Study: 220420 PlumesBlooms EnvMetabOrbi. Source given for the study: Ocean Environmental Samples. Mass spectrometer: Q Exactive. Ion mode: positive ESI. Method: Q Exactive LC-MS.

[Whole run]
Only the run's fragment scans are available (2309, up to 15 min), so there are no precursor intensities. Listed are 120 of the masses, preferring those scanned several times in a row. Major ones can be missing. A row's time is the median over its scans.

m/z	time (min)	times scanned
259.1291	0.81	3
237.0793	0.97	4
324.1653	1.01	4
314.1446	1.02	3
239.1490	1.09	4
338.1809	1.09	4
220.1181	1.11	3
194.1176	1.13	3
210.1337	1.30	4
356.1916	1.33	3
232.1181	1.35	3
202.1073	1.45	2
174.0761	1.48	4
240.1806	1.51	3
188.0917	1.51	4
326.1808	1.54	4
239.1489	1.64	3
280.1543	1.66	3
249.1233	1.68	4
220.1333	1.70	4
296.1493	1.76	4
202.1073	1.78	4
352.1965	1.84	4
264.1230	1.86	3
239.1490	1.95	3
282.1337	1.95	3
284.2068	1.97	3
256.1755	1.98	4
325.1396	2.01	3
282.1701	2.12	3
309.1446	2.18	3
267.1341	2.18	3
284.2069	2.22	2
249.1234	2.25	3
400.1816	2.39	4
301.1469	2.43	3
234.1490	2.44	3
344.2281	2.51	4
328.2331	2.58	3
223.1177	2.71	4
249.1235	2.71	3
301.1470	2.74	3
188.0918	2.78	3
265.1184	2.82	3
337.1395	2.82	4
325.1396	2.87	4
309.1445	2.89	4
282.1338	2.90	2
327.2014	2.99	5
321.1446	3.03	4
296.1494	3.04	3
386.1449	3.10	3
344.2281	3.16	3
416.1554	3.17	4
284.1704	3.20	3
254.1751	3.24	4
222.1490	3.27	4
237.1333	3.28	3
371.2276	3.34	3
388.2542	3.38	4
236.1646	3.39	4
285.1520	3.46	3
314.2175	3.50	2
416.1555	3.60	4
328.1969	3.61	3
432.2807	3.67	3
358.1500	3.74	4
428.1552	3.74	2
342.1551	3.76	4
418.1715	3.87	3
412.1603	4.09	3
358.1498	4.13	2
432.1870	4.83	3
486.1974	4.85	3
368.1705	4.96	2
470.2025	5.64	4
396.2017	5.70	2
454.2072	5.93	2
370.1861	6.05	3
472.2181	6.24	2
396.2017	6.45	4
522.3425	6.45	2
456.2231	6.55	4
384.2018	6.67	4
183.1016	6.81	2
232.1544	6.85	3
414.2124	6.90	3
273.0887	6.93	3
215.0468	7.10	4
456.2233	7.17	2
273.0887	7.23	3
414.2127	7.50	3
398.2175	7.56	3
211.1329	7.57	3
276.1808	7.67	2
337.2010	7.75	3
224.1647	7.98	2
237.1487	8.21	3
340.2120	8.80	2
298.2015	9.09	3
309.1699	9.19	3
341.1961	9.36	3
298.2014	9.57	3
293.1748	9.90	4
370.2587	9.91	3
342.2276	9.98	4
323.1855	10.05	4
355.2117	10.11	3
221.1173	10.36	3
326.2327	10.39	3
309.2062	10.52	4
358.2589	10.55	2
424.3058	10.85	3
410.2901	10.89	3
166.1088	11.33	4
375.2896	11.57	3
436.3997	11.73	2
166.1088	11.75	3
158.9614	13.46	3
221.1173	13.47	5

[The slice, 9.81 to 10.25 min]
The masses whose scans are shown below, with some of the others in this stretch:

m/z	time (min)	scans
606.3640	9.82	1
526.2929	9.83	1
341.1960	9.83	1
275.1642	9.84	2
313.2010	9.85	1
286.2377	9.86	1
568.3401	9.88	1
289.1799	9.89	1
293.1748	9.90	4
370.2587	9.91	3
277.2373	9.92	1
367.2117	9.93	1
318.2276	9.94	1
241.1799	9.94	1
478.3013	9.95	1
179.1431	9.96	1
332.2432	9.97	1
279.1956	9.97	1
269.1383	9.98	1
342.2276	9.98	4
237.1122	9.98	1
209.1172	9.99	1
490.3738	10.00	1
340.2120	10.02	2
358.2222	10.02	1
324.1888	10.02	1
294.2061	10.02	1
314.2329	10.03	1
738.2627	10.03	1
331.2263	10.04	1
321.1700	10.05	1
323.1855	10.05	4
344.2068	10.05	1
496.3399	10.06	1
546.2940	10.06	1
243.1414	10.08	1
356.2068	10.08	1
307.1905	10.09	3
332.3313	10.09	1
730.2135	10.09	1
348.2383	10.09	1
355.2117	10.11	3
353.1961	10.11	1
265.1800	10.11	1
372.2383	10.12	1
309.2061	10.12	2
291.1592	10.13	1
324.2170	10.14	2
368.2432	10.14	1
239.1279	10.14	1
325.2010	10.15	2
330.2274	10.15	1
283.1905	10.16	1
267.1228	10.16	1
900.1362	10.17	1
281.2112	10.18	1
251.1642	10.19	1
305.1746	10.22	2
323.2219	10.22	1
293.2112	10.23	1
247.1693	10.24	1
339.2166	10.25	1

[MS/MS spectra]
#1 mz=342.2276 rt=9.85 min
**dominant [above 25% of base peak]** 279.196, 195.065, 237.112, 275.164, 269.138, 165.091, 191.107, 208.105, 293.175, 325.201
C18H32NO5+; most likely C18H28O5 as [M+NH4]+. No structure assigned. (p = 0.98).
Fragment ions: 165.091 C10H13O2+ loss of C8H19NO3 | 269.138 C14H21O5+ loss of C4H11N | 275.164 C17H23O3+ | 279.196 C17H27O3+ loss of CH5NO2 | 293.175 C17H25O4+ | 325.201 C18H29O5+ loss of NH3

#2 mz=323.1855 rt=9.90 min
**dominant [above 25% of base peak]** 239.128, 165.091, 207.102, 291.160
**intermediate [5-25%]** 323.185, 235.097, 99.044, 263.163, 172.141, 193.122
The ion is C18H27O5+. (p = 0.99).
Fragment ions: 99.044 C5H7O2+ | 165.091 C10H13O2+ loss of C8H14O3 | 193.122 C12H17O2+ loss of C6H10O3 | 207.102 C12H15O3+ loss of C6H12O2 | 235.097 C13H15O4+ loss of C5H12O | 239.128 C13H19O4+ loss of C5H8O | 291.160 C17H23O4+ loss of CH4O | 323.185 C18H27O5+ precursor

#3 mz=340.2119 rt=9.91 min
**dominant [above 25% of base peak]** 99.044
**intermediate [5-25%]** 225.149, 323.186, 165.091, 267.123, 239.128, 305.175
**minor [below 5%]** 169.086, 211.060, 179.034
C18H30NO5+; most likely C18H26O5 as [M+NH4]+. No structure assigned. (p = 0.93).
Fragment ions: 99.044 C5H7O2+ | 165.091 C10H13O2+ loss of C8H17NO3 | 169.086 C9H13O3+ loss of C9H17NO2 | 179.034 C9H7O4+ | 211.060 C10H11O5+ loss of C8H19N | 225.149 C13H21O3+ loss of C5H9NO2 | 239.128 C13H19O4+ loss of C5H11NO | 267.123 C14H19O5+ loss of C4H11N | 305.175 C18H25O4+ loss of H2O + NH3 | 323.186 C18H27O5+ loss of NH3

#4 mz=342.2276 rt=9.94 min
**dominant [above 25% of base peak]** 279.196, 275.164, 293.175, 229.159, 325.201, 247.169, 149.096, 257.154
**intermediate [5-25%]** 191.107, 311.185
C18H32NO5+; most likely C18H28O5 as [M+NH4]+. No structure assigned. (p = 0.99).
Fragment ions: 149.096 C10H13O+ loss of C8H19NO4 | 229.159 C16H21O+ | 247.169 C16H23O2+ | 257.154 C17H21O2+ | 275.164 C17H23O3+ | 279.196 C17H27O3+ loss of CH5NO2 | 293.175 C17H25O4+ | 311.185 C17H27O5+ loss of CH5N | 325.201 C18H29O5+ loss of NH3

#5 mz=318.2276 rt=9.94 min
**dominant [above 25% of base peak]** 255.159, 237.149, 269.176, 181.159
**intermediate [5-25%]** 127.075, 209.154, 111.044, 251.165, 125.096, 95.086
C16H32NO5+; most likely C16H28O5 as [M+NH4]+. No structure assigned. (p = 0.95).
Fragment ions: 95.086 C7H11+ | 111.044 C6H7O2+ | 125.096 C8H13O+ loss of C8H19NO4 | 127.075 C7H11O2+ loss of C9H21NO3 | 181.159 C12H21O+ loss of C4H11NO4 | 209.154 C13H21O2+ | 237.149 C14H21O3+ | 251.165 C15H23O3+ | 255.159 C14H23O4+ | 269.176 C15H25O4+

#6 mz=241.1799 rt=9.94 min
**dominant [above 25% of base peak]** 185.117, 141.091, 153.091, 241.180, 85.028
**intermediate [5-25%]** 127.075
The ion is C14H25O3+. (p = 1.00).
Fragment ions: 85.028 C4H5O2+ loss of C10H20O | 127.075 C7H11O2+ loss of C7H14O | 141.091 C8H13O2+ loss of C6H12O | 153.091 C9H13O2+ loss of C5H12O | 185.117 C10H17O3+ loss of C4H8 | 241.180 C14H25O3+ precursor

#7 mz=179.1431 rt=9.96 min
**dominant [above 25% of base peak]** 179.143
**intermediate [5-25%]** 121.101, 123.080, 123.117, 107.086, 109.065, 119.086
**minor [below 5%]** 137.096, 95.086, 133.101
The ion is C12H19O+. (p = 1.00).
Fragment ions: 95.086 C7H11+ loss of C5H8O | 107.086 C8H11+ loss of C4H8O | 109.065 C7H9O+ loss of C5H10 | 119.086 C9H11+ loss of C3H8O | 121.101 C9H13+ loss of C3H6O | 123.080 C8H11O+ loss of C4H8 | 123.117 C9H15+ loss of C3H4O | 133.101 C10H13+ loss of C2H6O | 137.096 C9H13O+ loss of C3H6 | 179.143 C12H19O+ precursor

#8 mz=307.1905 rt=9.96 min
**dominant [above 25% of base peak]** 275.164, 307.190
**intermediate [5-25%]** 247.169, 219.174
The ion is C18H27O4+. (p = 0.99).
Fragment ions: 219.174 C15H23O+ loss of C3H4O3 | 247.169 C16H23O2+ loss of C2H4O2 | 275.164 C17H23O3+ loss of CH4O | 307.190 C18H27O4+ precursor

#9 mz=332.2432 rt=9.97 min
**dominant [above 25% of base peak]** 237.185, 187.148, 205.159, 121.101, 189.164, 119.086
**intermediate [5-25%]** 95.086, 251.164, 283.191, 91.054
C17H34NO5+; most likely C17H30O5 as [M+NH4]+. No structure assigned. (p = 0.97).
Fragment ions: 91.054 C7H7+ | 95.086 C7H11+ | 119.086 C9H11+ | 121.101 C9H13+ | 187.148 C14H19+ | 189.164 C14H21+ | 205.159 C14H21O+ | 237.185 C15H25O2+ | 251.164 C15H23O3+ | 283.191 C16H27O4+

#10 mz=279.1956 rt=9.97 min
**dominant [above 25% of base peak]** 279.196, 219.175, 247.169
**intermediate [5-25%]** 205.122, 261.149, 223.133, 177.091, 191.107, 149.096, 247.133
The ion is C17H27O3+. (p = 1.00).
Fragment ions: 149.096 C10H13O+ loss of C7H14O2 | 177.091 C11H13O2+ loss of C6H14O | 191.107 C12H15O2+ loss of C5H12O | 205.122 C13H17O2+ loss of C4H10O | 219.175 C15H23O+ loss of C2H4O2 | 223.133 C13H19O3+ loss of C4H8 | 247.169 C16H23O2+ loss of CH4O | 279.196 C17H27O3+ precursor

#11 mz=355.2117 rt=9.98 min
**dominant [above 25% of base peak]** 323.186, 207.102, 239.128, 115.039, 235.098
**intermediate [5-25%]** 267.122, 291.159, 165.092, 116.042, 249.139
Ion formula probably C19H31O6+. (p = 0.74).
Fragment ions: 115.039 C5H7O3+ | 165.092 C10H13O2+ loss of C9H18O4 | 207.102 C12H15O3+ loss of C7H16O3 | 239.128 C13H19O4+ loss of C6H12O2 | 267.122 C14H19O5+ loss of C5H12O | 291.159 C17H23O4+ | 323.186 C18H27O5+ loss of CH4O

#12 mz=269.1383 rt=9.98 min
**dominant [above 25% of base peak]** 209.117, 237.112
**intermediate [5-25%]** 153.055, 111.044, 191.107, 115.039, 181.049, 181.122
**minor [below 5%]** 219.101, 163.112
The ion is C14H21O5+. (p = 1.00).
Fragment ions: 111.044 C6H7O2+ loss of C8H14O3 | 115.039 C5H7O3+ loss of C9H14O2 | 153.055 C8H9O3+ loss of C6H12O2 | 181.049 C9H9O4+ loss of C5H12O | 181.122 C11H17O2+ loss of C3H4O3 | 191.107 C12H15O2+ loss of C2H6O3 | 209.117 C12H17O3+ loss of C2H4O2 | 237.112 C13H17O4+ loss of CH4O

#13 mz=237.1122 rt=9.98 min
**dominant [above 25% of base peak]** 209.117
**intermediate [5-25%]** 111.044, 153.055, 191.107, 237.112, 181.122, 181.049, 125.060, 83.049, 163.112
The ion is C13H17O4+. (p = 0.99).
Fragment ions: 83.049 C5H7O+ loss of C8H10O3 | 111.044 C6H7O2+ loss of C7H10O2 | 125.060 C7H9O2+ loss of C6H8O2 | 153.055 C8H9O3+ loss of C5H8O | 163.112 C11H15O+ loss of C2H2O3 | 181.049 C9H9O4+ loss of C4H8 | 181.122 C11H17O2+ loss of C2O2 | 191.107 C12H15O2+ loss of CH2O2 | 209.117 C12H17O3+ loss of CO | 237.112 C13H17O4+ precursor

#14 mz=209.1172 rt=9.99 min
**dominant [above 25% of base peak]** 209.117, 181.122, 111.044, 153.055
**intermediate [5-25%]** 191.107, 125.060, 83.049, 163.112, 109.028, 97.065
The ion is C12H17O3+. (p = 1.00).
Fragment ions: 83.049 C5H7O+ loss of C7H10O2 | 97.065 C6H9O+ loss of C6H8O2 | 109.028 C6H5O2+ loss of C6H12O | 111.044 C6H7O2+ loss of C6H10O | 125.060 C7H9O2+ loss of C5H8O | 153.055 C8H9O3+ loss of C4H8 | 163.112 C11H15O+ loss of CH2O2 | 181.122 C11H17O2+ loss of CO | 191.107 C12H15O2+ loss of H2O | 209.117 C12H17O3+ precursor

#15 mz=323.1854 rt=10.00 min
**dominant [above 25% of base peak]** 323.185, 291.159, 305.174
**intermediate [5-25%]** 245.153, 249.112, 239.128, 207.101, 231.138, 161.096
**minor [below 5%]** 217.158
Comes out with scan 3, and together they fit one molecule, C18H26O5, as [M+NH4]+ there and [M+H]+ here. The ion is then C18H27O5+.
Fragment ions: 161.096 C11H13O+ loss of C7H14O4 | 207.101 C12H15O3+ loss of C6H12O2 | 217.158 C15H21O+ loss of C3H6O4 | 231.138 C15H19O2+ loss of C3H8O3 | 239.128 C13H19O4+ loss of C5H8O | 245.153 C16H21O2+ loss of C2H6O3 | 249.112 C14H17O4+ loss of C4H10O | 291.159 C17H23O4+ loss of CH4O | 305.174 C18H25O4+ loss of H2O | 323.185 C18H27O5+ precursor

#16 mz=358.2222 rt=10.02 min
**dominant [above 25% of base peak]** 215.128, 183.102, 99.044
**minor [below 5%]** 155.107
Ion formula probably C18H32NO6+. This scan alone may not settle the call. (p = 0.89).
Fragment ions: 99.044 C5H7O2+ | 183.102 C10H15O3+ loss of C8H17NO3 | 215.128 C11H19O4+ loss of C7H13NO2

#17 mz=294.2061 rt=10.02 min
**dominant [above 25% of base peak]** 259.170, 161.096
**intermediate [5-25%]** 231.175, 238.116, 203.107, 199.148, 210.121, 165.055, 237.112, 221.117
C17H28NO3+; most likely C17H24O3 as [M+NH4]+. No structure assigned. (p = 0.97).
Fragment ions: 161.096 C11H13O+ loss of C6H15NO2 | 165.055 C9H9O3+ loss of C8H19N | 199.148 C15H19+ | 221.117 C13H17O3+ loss of C4H11N | 231.175 C16H23O+ loss of CH5NO2 | 259.170 C17H23O2+ loss of H2O + NH3

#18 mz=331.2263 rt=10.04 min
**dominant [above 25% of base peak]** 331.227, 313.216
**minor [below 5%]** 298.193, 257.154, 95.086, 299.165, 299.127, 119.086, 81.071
C21H31O3+; most likely C21H30O3 as [M+H]+. No structure assigned. (p = 0.84).
Fragment ions: 257.154 C17H21O2+ loss of C4H10O | 313.216 C21H29O2+ loss of H2O | 331.227 C21H31O3+ precursor
Candidates for C21H30O3 [M+H]+, with the chance of each: 11-Hydroxy-THC, CCCCCc1cc(O)c2c(c1)OC(C)(C)C1CCC(CO)=CC21 12% | none of these 88%

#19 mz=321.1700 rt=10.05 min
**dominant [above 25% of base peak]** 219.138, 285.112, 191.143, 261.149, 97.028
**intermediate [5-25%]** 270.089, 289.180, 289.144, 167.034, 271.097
The ion is C18H25O5+. (p = 0.92).
Fragment ions: 97.028 C5H5O2+ | 167.034 C8H7O4+ loss of C10H18O | 191.143 C13H19O+ loss of C5H6O4 | 219.138 C14H19O2+ loss of C4H6O3 | 261.149 C16H21O3+ loss of C2H4O2 | 289.144 C17H21O4+ loss of CH4O

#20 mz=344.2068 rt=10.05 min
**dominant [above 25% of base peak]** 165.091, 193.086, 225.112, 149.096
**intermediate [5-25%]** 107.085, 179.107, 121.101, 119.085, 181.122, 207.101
C17H30NO6+; most likely C17H26O6 as [M+NH4]+. No structure assigned. (p = 0.98).
Fragment ions: 107.085 C8H11+ | 119.085 C9H11+ | 121.101 C9H13+ | 149.096 C10H13O+ loss of C7H17NO5 | 165.091 C10H13O2+ loss of C7H17NO4 | 179.107 C11H15O2+ loss of C6H15NO4 | 181.122 C11H17O2+ loss of C6H13NO4 | 225.112 C12H17O4+ loss of C5H13NO2

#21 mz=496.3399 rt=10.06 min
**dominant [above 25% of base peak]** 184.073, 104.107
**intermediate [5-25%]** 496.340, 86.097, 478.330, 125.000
Lipid: LPC 16:0 (C24H50NO7P, [M+H]+).
Fragment ions: 86.097 C5H12N+ | 104.107 C5H14NO+ | 125.000 C2H6O4P+ | 184.073 C5H15NO4P+ | 478.330 C24H49NO6P+ loss of H2O | 496.340 C24H51NO7P+ precursor

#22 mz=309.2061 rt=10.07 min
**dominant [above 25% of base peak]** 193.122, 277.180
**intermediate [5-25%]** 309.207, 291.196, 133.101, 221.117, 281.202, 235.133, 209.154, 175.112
The ion is C18H29O4+. (p = 0.99).
Fragment ions: 133.101 C10H13+ loss of C8H16O4 | 175.112 C12H15O+ loss of C6H14O3 | 193.122 C12H17O2+ loss of C6H12O2 | 209.154 C13H21O2+ loss of C5H8O2 | 221.117 C13H17O3+ loss of C5H12O | 235.133 C14H19O3+ loss of C4H10O | 277.180 C17H25O3+ loss of CH4O | 291.196 C18H27O3+ loss of H2O | 309.207 C18H29O4+ precursor

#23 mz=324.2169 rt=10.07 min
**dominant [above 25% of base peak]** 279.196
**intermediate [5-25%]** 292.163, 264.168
The ion is C18H30NO4+. (p = 0.99).
Fragment ions: 279.196 C17H27O3+ loss of CH3NO

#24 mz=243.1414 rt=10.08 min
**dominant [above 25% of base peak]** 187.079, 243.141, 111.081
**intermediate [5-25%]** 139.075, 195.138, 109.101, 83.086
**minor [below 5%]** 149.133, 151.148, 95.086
Ion formula probably C13H23O2S+. (p = 0.87).
Fragment ions: 83.086 C6H11+ loss of C7H12O2S | 95.086 C7H11+ loss of C6H12O2S | 109.101 C8H13+ loss of C5H10O2S | 111.081 C7H11O+ loss of C6H12OS | 139.075 C8H11O2+ loss of C5H12S | 149.133 C11H17+ loss of C2H6O2S | 151.148 C11H19+ loss of C2H4O2S | 187.079 C9H15O2S+ loss of C4H8 | 195.138 C12H19O2+ loss of CH4S | 243.141 C13H23O2S+ precursor

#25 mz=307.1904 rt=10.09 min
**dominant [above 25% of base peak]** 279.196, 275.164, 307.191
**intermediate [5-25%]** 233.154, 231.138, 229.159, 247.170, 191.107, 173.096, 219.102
The ion is C18H27O4+. (p = 1.00).
Fragment ions: 173.096 C12H13O+ loss of C6H14O3 | 191.107 C12H15O2+ loss of C6H12O2 | 219.102 C13H15O3+ loss of C5H12O | 229.159 C16H21O+ loss of C2H6O3 | 231.138 C15H19O2+ loss of C3H8O2 | 233.154 C15H21O2+ loss of C3H6O2 | 247.170 C16H23O2+ loss of C2H4O2 | 275.164 C17H23O3+ loss of CH4O | 279.196 C17H27O3+ loss of CO | 307.191 C18H27O4+ precursor

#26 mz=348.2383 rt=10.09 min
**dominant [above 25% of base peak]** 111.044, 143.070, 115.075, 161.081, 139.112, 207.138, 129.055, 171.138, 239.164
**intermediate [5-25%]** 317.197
C17H34NO6+; most likely C17H30O6 as [M+NH4]+. No structure assigned. (p = 0.96).
Fragment ions: 111.044 C6H7O2+ | 115.075 C6H11O2+ | 129.055 C6H9O3+ | 139.112 C9H15O+ | 143.070 C7H11O3+ | 161.081 C7H13O4+ loss of C10H21NO2 | 171.138 C10H19O2+ loss of C7H15NO4 | 239.164 C14H23O3+ | 317.197 C16H29O6+ loss of CH5N

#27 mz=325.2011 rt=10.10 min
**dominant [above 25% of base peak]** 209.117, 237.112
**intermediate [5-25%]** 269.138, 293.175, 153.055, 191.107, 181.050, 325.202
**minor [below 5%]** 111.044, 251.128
C18H29O5+; most likely C18H28O5 as [M+H]+. No structure assigned. (p = 0.84).
Fragment ions: 111.044 C6H7O2+ | 153.055 C8H9O3+ loss of C10H20O2 | 181.050 C9H9O4+ loss of C9H20O | 191.107 C12H15O2+ loss of C6H14O3 | 209.117 C12H17O3+ loss of C6H12O2 | 237.112 C13H17O4+ loss of C5H12O | 251.128 C14H19O4+ loss of C4H10O | 269.138 C14H21O5+ loss of C4H8 | 293.175 C17H25O4+ loss of CH4O | 325.202 C18H29O5+ precursor

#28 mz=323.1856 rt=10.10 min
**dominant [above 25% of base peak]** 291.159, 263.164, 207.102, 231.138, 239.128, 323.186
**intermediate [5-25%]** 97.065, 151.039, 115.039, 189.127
Appears at about the same time as scan 3, and together they fit one molecule, C18H26O5, as [M+NH4]+ there and [M+H]+ here. So this ion is probably C18H27O5+.
Fragment ions: 97.065 C6H9O+ | 115.039 C5H7O3+ | 151.039 C8H7O3+ loss of C10H20O2 | 189.127 C13H17O+ loss of C5H10O4 | 207.102 C12H15O3+ loss of C6H12O2 | 231.138 C15H19O2+ loss of C3H8O3 | 239.128 C13H19O4+ loss of C5H8O | 263.164 C16H23O3+ loss of C2H4O2 | 291.159 C17H23O4+ loss of CH4O | 323.186 C18H27O5+ precursor

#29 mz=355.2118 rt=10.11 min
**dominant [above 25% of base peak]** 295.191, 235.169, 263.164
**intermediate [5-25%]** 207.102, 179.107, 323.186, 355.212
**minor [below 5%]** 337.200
The ion is C19H31O6+. (p = 0.99).
Fragment ions: 179.107 C11H15O2+ loss of C8H16O4 | 207.102 C12H15O3+ loss of C7H16O3 | 235.169 C15H23O2+ loss of C4H8O4 | 263.164 C16H23O3+ loss of C3H8O3 | 295.191 C17H27O4+ loss of C2H4O2 | 323.186 C18H27O5+ loss of CH4O | 337.200 C19H29O5+ loss of H2O | 355.212 C19H31O6+ precursor

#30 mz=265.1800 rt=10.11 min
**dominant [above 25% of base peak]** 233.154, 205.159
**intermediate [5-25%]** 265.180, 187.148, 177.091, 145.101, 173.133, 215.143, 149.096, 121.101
C16H25O3+; most likely C16H24O3 as [M+H]+. No structure assigned. (p = 0.89).
Fragment ions: 121.101 C9H13+ loss of C7H12O3 | 145.101 C11H13+ loss of C5H12O3 | 149.096 C10H13O+ loss of C6H12O2 | 173.133 C13H17+ loss of C3H8O3 | 177.091 C11H13O2+ loss of C5H12O | 187.148 C14H19+ loss of C2H6O3 | 205.159 C14H21O+ loss of C2H4O2 | 215.143 C15H19O+ | 233.154 C15H21O2+ loss of CH4O | 265.180 C16H25O3+ precursor

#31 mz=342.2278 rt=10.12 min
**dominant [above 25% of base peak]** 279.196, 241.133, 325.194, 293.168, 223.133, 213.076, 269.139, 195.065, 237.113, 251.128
Ion formula probably C18H32NO5+. Much of the strong signal is not assigned to this ion.

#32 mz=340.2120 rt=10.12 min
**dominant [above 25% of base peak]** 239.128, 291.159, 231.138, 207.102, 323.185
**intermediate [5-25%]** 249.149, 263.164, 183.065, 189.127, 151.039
C18H30NO5+; most likely C18H26O5 as [M+NH4]+. No structure assigned. (p = 0.99).
Fragment ions: 151.039 C8H7O3+ loss of C10H23NO2 | 183.065 C9H11O4+ loss of C9H19NO | 189.127 C13H17O+ loss of C5H13NO4 | 207.102 C12H15O3+ loss of C6H15NO2 | 231.138 C15H19O2+ | 239.128 C13H19O4+ loss of C5H11NO | 249.149 C15H21O3+ loss of C3H9NO2 | 263.164 C16H23O3+ loss of C2H7NO2 | 291.159 C17H23O4+ | 323.185 C18H27O5+ loss of NH3

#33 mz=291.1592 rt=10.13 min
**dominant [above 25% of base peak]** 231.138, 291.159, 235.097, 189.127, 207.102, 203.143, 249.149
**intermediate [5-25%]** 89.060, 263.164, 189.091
The ion is C17H23O4+. (p = 0.99).
Fragment ions: 189.091 C12H13O2+ loss of C5H10O2 | 189.127 C13H17O+ loss of C4H6O3 | 203.143 C14H19O+ loss of C3H4O3 | 207.102 C12H15O3+ loss of C5H8O | 231.138 C15H19O2+ loss of C2H4O2 | 235.097 C13H15O4+ loss of C4H8 | 249.149 C15H21O3+ loss of C2H2O | 263.164 C16H23O3+ loss of CO | 291.159 C17H23O4+ precursor

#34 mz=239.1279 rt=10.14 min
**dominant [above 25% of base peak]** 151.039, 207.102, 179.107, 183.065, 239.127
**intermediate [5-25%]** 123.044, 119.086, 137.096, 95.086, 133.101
The ion is C13H19O4+. (p = 1.00).
Fragment ions: 95.086 C7H11+ loss of C6H8O4 | 119.086 C9H11+ loss of C4H8O4 | 123.044 C7H7O2+ loss of C6H12O2 | 133.101 C10H13+ loss of C3H6O4 | 137.096 C9H13O+ loss of C4H6O3 | 151.039 C8H7O3+ loss of C5H12O | 179.107 C11H15O2+ loss of C2H4O2 | 183.065 C9H11O4+ loss of C4H8 | 207.102 C12H15O3+ loss of CH4O | 239.127 C13H19O4+ precursor

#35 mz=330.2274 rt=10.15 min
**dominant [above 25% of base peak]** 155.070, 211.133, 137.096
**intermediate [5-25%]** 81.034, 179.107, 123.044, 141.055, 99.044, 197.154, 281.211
Ion formula probably C17H32NO5+. (p = 0.78).
Fragment ions: 81.034 C5H5O+ | 99.044 C5H7O2+ | 123.044 C7H7O2+ | 137.096 C9H13O+ loss of C8H19NO4 | 141.055 C7H9O3+ loss of C10H23NO2 | 155.070 C8H11O3+ loss of C9H21NO2 | 179.107 C11H15O2+ | 197.154 C12H21O2+ loss of C5H11NO3 | 211.133 C12H19O3+ loss of C5H13NO2

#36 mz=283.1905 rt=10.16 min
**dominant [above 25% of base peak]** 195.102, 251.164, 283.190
C16H27O4+; most likely C16H26O4 as [M+H]+. No structure assigned. (p = 0.96).
Fragment ions: 195.102 C11H15O3+ loss of C5H12O | 251.164 C15H23O3+ loss of CH4O | 283.190 C16H27O4+ precursor

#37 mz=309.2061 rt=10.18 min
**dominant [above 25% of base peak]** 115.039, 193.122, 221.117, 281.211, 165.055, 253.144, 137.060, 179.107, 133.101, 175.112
The ion is C18H29O4+. (p = 1.00).
Fragment ions: 115.039 C5H7O3+ loss of C13H22O | 133.101 C10H13+ loss of C8H16O4 | 137.060 C8H9O2+ loss of C10H20O2 | 165.055 C9H9O3+ loss of C9H20O | 175.112 C12H15O+ loss of C6H14O3 | 179.107 C11H15O2+ loss of C7H14O2 | 193.122 C12H17O2+ loss of C6H12O2 | 221.117 C13H17O3+ loss of C5H12O | 253.144 C14H21O4+ loss of C4H8 | 281.211 C17H29O3+ loss of CO

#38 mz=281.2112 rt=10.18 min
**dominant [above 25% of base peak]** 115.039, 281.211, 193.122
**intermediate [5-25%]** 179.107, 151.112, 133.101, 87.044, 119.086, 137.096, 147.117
The ion is C17H29O3+. (p = 0.96).
Fragment ions: 87.044 C4H7O2+ loss of C13H22O | 115.039 C5H7O3+ loss of C12H22 | 119.086 C9H11+ loss of C8H18O3 | 133.101 C10H13+ loss of C7H16O3 | 137.096 C9H13O+ loss of C8H16O2 | 147.117 C11H15+ loss of C6H14O3 | 151.112 C10H15O+ loss of C7H14O2 | 179.107 C11H15O2+ loss of C6H14O | 193.122 C12H17O2+ loss of C5H12O | 281.211 C17H29O3+ precursor

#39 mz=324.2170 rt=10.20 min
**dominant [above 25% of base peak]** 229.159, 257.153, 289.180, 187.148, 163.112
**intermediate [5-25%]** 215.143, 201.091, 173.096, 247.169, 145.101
The ion is C18H30NO4+. (p = 1.00).
Fragment ions: 145.101 C11H13+ loss of C7H17NO4 | 163.112 C11H15O+ loss of C7H15NO3 | 173.096 C12H13O+ | 187.148 C14H19+ loss of C4H11NO4 | 215.143 C15H19O+ | 229.159 C16H21O+ | 247.169 C16H23O2+ loss of C2H7NO2 | 257.153 C17H21O2+ | 289.180 C18H25O3+ loss of H2O + NH3

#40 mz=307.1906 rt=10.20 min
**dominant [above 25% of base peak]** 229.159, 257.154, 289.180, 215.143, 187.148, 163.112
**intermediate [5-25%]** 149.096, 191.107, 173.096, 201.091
The ion is C18H27O4+. (p = 1.00).
Fragment ions: 149.096 C10H13O+ loss of C8H14O3 | 163.112 C11H15O+ loss of C7H12O3 | 173.096 C12H13O+ loss of C6H14O3 | 187.148 C14H19+ loss of C4H8O4 | 191.107 C12H15O2+ loss of C6H12O2 | 215.143 C15H19O+ loss of C3H8O3 | 229.159 C16H21O+ loss of C2H6O3 | 257.154 C17H21O2+ | 289.180 C18H25O3+ loss of H2O

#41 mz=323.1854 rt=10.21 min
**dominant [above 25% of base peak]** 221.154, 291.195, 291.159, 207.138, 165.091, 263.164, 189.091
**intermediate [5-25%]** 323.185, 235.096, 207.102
This mass peaks at the same time as that of scan 3, and the two masses fit one molecule, C18H26O5, as [M+NH4]+ there and [M+H]+ here. That would make the ion C18H27O5+.
Fragment ions: 165.091 C10H13O2+ loss of C8H14O3 | 189.091 C12H13O2+ loss of C6H14O3 | 207.102 C12H15O3+ loss of C6H12O2 | 207.138 C13H19O2+ loss of C5H8O3 | 221.154 C14H21O2+ loss of C4H6O3 | 235.096 C13H15O4+ loss of C5H12O | 263.164 C16H23O3+ loss of C2H4O2 | 291.159 C17H23O4+ loss of CH4O | 323.185 C18H27O5+ precursor

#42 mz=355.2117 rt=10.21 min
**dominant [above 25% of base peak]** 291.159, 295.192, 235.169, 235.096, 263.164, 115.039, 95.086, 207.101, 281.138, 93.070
Ion formula probably C19H31O6+. (p = 0.88).
Fragment ions: 93.070 C7H9+ | 95.086 C7H11+ | 115.039 C5H7O3+ | 207.101 C12H15O3+ loss of C7H16O3 | 235.169 C15H23O2+ loss of C4H8O4 | 263.164 C16H23O3+ loss of C3H8O3 | 281.138 C15H21O5+ loss of C4H10O | 291.159 C17H23O4+

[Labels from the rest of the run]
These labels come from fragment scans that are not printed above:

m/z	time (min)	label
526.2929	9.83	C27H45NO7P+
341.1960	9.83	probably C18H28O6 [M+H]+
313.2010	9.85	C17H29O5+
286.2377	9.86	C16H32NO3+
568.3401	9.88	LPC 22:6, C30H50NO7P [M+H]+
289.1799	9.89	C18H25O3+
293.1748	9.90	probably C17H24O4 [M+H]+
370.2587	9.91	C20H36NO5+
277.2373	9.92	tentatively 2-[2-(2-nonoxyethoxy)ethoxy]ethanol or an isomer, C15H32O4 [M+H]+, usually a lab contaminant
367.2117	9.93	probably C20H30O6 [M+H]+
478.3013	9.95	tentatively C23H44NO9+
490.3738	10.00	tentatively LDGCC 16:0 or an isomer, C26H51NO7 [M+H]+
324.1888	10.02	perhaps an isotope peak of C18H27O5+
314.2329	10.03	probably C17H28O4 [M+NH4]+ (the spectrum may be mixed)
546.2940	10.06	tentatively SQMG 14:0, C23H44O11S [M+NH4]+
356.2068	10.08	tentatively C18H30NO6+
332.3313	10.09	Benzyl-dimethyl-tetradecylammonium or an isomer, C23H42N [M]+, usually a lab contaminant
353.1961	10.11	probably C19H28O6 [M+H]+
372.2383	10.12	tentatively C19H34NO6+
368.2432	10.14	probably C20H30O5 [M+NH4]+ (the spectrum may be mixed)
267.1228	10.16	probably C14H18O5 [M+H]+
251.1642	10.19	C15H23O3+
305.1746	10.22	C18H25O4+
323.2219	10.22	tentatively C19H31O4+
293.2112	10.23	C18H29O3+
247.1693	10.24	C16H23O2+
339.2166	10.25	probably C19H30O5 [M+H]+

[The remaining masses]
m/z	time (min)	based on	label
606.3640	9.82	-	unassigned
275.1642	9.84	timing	probably [M+H-H2O]+ of the molecule that gives 293.1748 (C17H24O4)
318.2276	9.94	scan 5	probably C16H28O5 [M+NH4]+
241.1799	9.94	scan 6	C14H25O3+
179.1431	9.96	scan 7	C12H19O+
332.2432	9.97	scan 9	probably C17H30O5 [M+NH4]+
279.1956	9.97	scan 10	C17H27O3+
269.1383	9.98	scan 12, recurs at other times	C14H21O5+ (perhaps background, or a peak's tail)
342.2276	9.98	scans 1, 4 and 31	probably C18H28O5 [M+NH4]+
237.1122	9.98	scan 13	C13H17O4+
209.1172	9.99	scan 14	C12H17O3+
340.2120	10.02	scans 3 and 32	probably C18H26O5 [M+NH4]+
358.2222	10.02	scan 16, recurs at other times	tentatively C18H32NO6+ (perhaps background, or a peak's tail)
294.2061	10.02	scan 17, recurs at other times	probably C17H24O3 [M+NH4]+ (perhaps background, or a peak's tail)
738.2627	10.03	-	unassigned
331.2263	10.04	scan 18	probably C21H30O3 [M+H]+
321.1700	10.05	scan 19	C18H25O5+
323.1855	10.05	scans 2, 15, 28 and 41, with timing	probably [M+H]+ of the molecule that gives 340.2120 (C18H26O5)
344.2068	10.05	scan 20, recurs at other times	probably C17H26O6 [M+NH4]+ (perhaps background, or a peak's tail)
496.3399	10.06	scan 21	LPC 16:0, C24H50NO7P [M+H]+
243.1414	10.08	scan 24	tentatively C13H23O2S+
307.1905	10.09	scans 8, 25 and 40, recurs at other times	C18H27O4+ (perhaps background, or a peak's tail)
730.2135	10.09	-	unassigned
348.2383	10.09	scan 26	probably C17H30O6 [M+NH4]+
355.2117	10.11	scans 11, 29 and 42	tentatively C19H31O6+
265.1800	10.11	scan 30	probably C16H24O3 [M+H]+
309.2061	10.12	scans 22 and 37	C18H29O4+
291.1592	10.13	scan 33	C17H23O4+
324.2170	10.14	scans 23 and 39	C18H30NO4+
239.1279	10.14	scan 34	C13H19O4+
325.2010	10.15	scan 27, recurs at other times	probably C18H28O5 [M+H]+ (perhaps background, or a peak's tail)
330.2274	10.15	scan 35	tentatively C17H32NO5+
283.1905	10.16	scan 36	probably C16H26O4 [M+H]+
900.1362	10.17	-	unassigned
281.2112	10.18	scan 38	C17H29O3+

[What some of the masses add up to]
- At 9.90 min, 2 masses probably come from one molecule, C17H24O4: 293.1748 [M+H]+ and 275.1642 [M+H-H2O]+.
- At 10.02 min, 2 masses probably come from one molecule, C18H26O5: 340.2120 [M+NH4]+ and 323.1855 [M+H]+.